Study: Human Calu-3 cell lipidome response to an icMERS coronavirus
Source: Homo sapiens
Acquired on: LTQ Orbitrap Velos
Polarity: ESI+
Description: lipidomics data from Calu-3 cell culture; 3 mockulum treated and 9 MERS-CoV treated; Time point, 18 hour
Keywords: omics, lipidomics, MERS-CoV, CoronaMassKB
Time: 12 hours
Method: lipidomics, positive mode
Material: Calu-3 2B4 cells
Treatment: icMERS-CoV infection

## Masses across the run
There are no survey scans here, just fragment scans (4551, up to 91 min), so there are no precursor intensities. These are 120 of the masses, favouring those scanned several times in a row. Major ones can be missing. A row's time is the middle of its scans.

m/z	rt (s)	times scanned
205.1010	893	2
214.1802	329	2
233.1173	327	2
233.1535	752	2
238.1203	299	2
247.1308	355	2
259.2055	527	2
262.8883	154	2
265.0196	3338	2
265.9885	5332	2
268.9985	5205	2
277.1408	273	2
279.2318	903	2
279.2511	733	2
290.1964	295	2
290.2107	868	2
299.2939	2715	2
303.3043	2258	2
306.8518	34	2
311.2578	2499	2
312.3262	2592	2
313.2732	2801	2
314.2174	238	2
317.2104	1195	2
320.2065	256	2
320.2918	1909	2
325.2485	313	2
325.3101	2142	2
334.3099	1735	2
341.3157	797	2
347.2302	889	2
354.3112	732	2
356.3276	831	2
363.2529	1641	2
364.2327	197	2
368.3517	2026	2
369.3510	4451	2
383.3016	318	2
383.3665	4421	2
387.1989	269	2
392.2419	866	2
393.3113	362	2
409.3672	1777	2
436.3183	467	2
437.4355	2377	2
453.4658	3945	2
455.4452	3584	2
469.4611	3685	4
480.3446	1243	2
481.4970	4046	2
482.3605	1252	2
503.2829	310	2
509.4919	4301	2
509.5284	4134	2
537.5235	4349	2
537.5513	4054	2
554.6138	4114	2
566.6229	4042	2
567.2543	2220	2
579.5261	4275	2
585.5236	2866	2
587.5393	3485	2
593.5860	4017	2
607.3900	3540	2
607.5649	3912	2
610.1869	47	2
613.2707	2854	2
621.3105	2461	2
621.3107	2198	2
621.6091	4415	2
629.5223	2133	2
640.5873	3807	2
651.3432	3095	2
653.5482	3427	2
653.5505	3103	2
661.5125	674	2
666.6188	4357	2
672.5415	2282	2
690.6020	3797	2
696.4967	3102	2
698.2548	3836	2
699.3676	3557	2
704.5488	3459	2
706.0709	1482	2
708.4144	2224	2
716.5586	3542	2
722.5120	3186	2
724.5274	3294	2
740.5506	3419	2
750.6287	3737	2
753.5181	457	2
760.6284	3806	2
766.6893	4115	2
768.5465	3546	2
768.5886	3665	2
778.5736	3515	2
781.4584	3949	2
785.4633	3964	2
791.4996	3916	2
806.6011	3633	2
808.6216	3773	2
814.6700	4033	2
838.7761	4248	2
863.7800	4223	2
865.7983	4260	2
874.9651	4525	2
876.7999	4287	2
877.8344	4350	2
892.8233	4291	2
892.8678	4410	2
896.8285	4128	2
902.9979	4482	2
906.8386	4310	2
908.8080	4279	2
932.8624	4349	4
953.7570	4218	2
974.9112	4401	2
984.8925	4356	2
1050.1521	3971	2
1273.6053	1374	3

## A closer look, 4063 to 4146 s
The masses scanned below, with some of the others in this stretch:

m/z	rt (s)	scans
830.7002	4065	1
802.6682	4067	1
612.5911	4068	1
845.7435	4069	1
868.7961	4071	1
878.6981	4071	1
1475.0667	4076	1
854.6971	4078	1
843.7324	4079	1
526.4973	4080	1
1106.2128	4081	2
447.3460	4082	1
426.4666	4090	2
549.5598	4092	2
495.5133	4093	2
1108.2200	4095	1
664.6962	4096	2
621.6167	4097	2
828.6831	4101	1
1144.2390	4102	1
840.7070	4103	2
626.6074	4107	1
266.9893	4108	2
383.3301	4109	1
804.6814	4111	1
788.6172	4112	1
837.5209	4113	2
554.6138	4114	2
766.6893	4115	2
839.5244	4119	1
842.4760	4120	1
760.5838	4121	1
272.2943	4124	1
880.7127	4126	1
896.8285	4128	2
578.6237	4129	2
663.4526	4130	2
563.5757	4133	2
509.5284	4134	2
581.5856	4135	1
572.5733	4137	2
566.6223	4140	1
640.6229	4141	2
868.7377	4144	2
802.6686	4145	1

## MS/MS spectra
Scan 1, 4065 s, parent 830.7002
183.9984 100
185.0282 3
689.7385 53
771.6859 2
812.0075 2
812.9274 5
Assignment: Ion formula probably C48H97NO7P+. Some main peaks are unassigned, so the spectrum may be mixed.

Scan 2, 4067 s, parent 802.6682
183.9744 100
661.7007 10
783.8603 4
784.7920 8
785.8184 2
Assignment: Ion formula probably C46H93NO7P+. This scan alone may not settle the call. Some main peaks are unassigned, so the spectrum may be mixed.

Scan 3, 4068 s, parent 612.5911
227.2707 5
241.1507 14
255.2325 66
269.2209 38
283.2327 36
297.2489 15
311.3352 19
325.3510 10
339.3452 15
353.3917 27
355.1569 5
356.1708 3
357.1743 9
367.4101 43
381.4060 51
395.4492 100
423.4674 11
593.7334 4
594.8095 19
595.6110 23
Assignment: Ion formula probably C38H78NO4+.

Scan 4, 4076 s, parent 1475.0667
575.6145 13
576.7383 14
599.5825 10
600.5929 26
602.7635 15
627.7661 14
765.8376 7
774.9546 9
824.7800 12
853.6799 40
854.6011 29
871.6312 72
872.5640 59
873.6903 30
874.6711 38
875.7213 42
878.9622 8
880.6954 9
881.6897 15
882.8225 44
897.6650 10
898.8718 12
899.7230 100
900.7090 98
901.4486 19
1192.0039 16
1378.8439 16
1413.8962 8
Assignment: Ion formula probably C81H154NO17P2+. Some main peaks are unassigned, so the spectrum may be mixed.

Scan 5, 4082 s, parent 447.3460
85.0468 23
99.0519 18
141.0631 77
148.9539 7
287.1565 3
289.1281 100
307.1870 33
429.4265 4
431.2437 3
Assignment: Ion formula probably C28H47O4+. This scan alone may not settle the call. Some main peaks are unassigned, so the spectrum may be mixed.

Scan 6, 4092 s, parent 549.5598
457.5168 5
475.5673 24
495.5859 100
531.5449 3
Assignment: Ion formula probably C37H73O2+. This scan alone may not settle the call. Some main peaks are unassigned, so the spectrum may be mixed.

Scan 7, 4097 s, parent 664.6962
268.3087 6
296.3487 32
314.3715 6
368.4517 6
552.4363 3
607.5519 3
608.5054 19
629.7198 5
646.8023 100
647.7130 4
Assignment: The ion is C44H90NO2+. This scan alone may not settle the call. Some main peaks are unassigned, so the spectrum may be mixed.

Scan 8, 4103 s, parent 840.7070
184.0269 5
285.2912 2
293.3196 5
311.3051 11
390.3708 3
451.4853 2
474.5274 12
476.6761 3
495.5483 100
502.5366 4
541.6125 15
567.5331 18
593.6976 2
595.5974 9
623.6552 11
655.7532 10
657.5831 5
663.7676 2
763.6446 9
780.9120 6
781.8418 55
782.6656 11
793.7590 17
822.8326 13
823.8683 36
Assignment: Ion formula probably C53H94NO6+.

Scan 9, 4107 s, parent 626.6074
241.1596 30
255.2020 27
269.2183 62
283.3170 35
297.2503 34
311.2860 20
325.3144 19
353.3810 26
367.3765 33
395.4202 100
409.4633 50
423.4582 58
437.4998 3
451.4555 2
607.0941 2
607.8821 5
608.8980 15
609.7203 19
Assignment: Ion formula probably C39H80NO4+. This scan alone may not settle the call. Some main peaks are unassigned, so the spectrum may be mixed.

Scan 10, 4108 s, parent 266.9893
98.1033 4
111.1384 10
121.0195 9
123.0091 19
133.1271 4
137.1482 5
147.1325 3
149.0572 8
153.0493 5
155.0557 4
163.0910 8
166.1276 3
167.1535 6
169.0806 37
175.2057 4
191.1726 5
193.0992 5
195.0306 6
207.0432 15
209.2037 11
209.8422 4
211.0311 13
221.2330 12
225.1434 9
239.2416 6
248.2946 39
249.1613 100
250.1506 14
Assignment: Reads as inorganic or metal-containing ion. This scan alone may not settle the call.

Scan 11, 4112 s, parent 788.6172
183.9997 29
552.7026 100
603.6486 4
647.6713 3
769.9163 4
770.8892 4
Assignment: Ion formula probably C44H87NO8P+. This scan alone may not settle the call. Some main peaks are unassigned, so the spectrum may be mixed.

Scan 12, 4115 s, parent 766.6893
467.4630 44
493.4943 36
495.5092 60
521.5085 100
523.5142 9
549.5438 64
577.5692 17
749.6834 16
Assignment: The ion is C47H92NO6+. This scan alone may not settle the call.

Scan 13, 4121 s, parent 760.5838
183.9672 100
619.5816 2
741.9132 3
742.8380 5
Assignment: The ion is C42H83NO8P+. This scan alone may not settle the call. Some main peaks are unassigned, so the spectrum may be mixed.

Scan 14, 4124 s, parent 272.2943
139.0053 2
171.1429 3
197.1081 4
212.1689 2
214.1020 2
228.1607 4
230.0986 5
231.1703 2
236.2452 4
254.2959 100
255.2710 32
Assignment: Ion formula probably C17H38NO+. This scan alone may not settle the call. Some main peaks are unassigned, so the spectrum may be mixed.

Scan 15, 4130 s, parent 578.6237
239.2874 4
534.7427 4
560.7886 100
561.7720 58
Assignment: The ion is C39H80NO+. This scan alone may not settle the call.

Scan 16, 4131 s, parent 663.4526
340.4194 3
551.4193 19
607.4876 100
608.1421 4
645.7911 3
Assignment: The ion is C42H64O4P+. This scan alone may not settle the call. Some main peaks are unassigned, so the spectrum may be mixed.

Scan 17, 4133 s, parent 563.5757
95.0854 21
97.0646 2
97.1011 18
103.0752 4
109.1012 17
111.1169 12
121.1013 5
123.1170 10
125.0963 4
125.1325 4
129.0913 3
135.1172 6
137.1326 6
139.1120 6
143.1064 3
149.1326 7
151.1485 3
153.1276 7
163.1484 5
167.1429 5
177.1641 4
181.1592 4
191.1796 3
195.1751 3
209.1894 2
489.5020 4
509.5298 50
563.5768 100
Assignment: Ion formula probably C38H75O2+. This scan alone may not settle the call.
Peak formulas, by exact mass:
- 563.5768 precursor
- 509.5298 C34H69O2+ (C4H6 lost)
- 489.5020 C34H65O+ (C4H10O lost)
- 209.1894 C14H25O+
- 195.1751 C13H23O+
- 191.1796 C14H23+
- 181.1592 C12H21O+
- 177.1641 C13H21+
- 167.1429 C11H19O+
- 163.1484 C12H19+
- 153.1276 C10H17O+
- 151.1485 C11H19+
- 149.1326 C11H17+
- 143.1064 C8H15O2+
- 139.1120 C9H15O+
- 137.1326 C10H17+
- 135.1172 C10H15+
- 129.0913 C7H13O2+
- 125.1325 C9H17+
- 125.0963 C8H13O+
- 123.1170 C9H15+
- 121.1013 C9H13+
- 111.1169 C8H15+
- 109.1012 C8H13+
- 103.0752 C5H11O2+
- 97.1011 C7H13+
- 97.0646 C6H9O+
- 95.0854 C7H11+

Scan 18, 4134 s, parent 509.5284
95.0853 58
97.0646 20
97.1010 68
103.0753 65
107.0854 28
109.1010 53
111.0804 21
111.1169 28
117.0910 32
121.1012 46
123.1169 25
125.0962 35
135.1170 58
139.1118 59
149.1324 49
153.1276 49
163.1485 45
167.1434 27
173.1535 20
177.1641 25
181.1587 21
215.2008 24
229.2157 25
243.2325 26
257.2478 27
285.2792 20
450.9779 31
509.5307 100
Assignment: [M+H]+ of C34H68O2; a weak lead is Methyl Tritriacontanoate, CCCCCCCCCCCCCCCCCCCCCCCCCCCCCCCCC(=O)OC or something close to it. Likely class: Fatty Acyls.
Peak formulas, by exact mass:
- 509.5307 precursor
- 285.2792 C18H37O2+
- 257.2478 C16H33O2+
- 243.2325 C15H31O2+
- 229.2157 C14H29O2+
- 215.2008 C13H27O2+
- 181.1587 C12H21O+
- 177.1641 C13H21+
- 173.1535 C10H21O2+
- 167.1434 C11H19O+
- 163.1485 C12H19+
- 153.1276 C10H17O+
- 149.1324 C11H17+
- 139.1118 C9H15O+
- 135.1170 C10H15+
- 125.0962 C8H13O+
- 123.1169 C9H15+
- 121.1012 C9H13+
- 117.0910 C6H13O2+
- 111.1169 C8H15+
- 111.0804 C7H11O+
- 109.1010 C8H13+
- 107.0854 C8H11+
- 103.0753 C5H11O2+
- 97.1010 C7H13+
- 97.0646 C6H9O+
- 95.0853 C7H11+
Structure candidates for C34H68O2 [M+H]+, most likely first:
- Methyl Tritriacontanoate, CCCCCCCCCCCCCCCCCCCCCCCCCCCCCCCCC(=O)OC 0.14
- decyl tetracosanoate, CCCCCCCCCCCCCCCCCCCCCCCC(=O)OCCCCCCCCCC 0.08
- octyl hexacosanoate, CCCCCCCCCCCCCCCCCCCCCCCCCC(=O)OCCCCCCCC 0.06
- not listed 0.72

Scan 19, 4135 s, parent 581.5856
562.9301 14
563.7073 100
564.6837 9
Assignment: Reads as inorganic or metal-containing ion.

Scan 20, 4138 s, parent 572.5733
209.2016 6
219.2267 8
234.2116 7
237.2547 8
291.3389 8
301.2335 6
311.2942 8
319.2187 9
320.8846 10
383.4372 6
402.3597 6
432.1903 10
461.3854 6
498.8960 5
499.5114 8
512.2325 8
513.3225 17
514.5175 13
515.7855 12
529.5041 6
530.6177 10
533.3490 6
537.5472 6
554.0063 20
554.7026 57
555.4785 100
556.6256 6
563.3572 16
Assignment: Ion formula probably C37H75NNaO+. Another ion of the same compound would help confirm this.

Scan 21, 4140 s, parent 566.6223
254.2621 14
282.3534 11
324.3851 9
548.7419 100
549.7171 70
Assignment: Reads as inorganic or metal-containing ion.

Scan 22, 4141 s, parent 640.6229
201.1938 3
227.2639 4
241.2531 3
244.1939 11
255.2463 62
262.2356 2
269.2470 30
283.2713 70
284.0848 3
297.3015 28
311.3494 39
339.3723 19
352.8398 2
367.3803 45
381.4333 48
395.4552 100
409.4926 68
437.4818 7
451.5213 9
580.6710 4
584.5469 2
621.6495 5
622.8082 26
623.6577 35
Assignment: Ion formula probably C40H82NO4+. This scan alone may not settle the call. Some main peaks are unassigned, so the spectrum may be mixed.

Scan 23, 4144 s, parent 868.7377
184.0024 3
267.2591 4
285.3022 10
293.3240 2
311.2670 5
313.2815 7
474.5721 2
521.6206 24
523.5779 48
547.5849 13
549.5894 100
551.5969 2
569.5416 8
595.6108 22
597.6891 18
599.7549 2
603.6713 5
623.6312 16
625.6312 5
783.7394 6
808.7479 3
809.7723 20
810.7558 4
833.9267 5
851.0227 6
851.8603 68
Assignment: Ion formula probably C55H98NO6+.

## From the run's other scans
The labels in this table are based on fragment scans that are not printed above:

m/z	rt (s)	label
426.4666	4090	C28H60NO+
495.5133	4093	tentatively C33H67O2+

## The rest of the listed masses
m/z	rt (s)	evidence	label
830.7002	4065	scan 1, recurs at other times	tentatively C48H97NO7P+ (the spectrum may be mixed) (perhaps background, or a peak's tail)
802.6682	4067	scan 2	tentatively C46H93NO7P+ (the spectrum may be mixed)
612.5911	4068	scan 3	tentatively C38H78NO4+
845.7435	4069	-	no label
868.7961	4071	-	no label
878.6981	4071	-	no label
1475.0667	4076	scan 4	tentatively C81H154NO17P2+ (the spectrum may be mixed)
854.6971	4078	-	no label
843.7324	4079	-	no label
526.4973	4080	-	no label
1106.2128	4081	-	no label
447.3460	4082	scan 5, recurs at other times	tentatively C28H47O4+ (the spectrum may be mixed) (perhaps background, or a peak's tail)
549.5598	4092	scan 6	tentatively C37H73O2+ (the spectrum may be mixed)
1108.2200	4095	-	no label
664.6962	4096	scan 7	probably C44H90NO2+ (the spectrum may be mixed)
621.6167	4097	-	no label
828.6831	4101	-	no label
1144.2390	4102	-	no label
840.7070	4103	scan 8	tentatively C53H94NO6+
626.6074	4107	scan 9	tentatively C39H80NO4+ (the spectrum may be mixed)
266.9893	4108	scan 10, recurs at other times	probably an inorganic or metal-containing ion (perhaps background, or a peak's tail)
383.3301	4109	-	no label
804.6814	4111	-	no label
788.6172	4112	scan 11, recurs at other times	tentatively C44H87NO8P+ (the spectrum may be mixed) (perhaps background, or a peak's tail)
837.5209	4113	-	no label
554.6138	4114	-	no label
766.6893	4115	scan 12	probably C47H92NO6+
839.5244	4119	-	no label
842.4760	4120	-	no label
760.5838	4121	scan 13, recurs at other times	probably C42H83NO8P+ (the spectrum may be mixed) (perhaps background, or a peak's tail)
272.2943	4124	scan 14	tentatively C17H38NO+ (the spectrum may be mixed)
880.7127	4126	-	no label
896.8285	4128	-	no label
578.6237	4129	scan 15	probably C39H80NO+
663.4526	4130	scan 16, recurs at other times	probably C42H64O4P+ (the spectrum may be mixed) (perhaps background, or a peak's tail)
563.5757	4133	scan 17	tentatively C38H75O2+
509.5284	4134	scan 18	tentatively Methyl Tritriacontanoate or an isomer, C34H68O2 [M+H]+
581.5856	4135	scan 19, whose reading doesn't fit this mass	no label
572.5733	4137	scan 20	tentatively C37H75NNaO+
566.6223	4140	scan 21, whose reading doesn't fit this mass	no label
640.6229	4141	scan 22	tentatively C40H82NO4+ (the spectrum may be mixed)
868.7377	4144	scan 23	tentatively C55H98NO6+
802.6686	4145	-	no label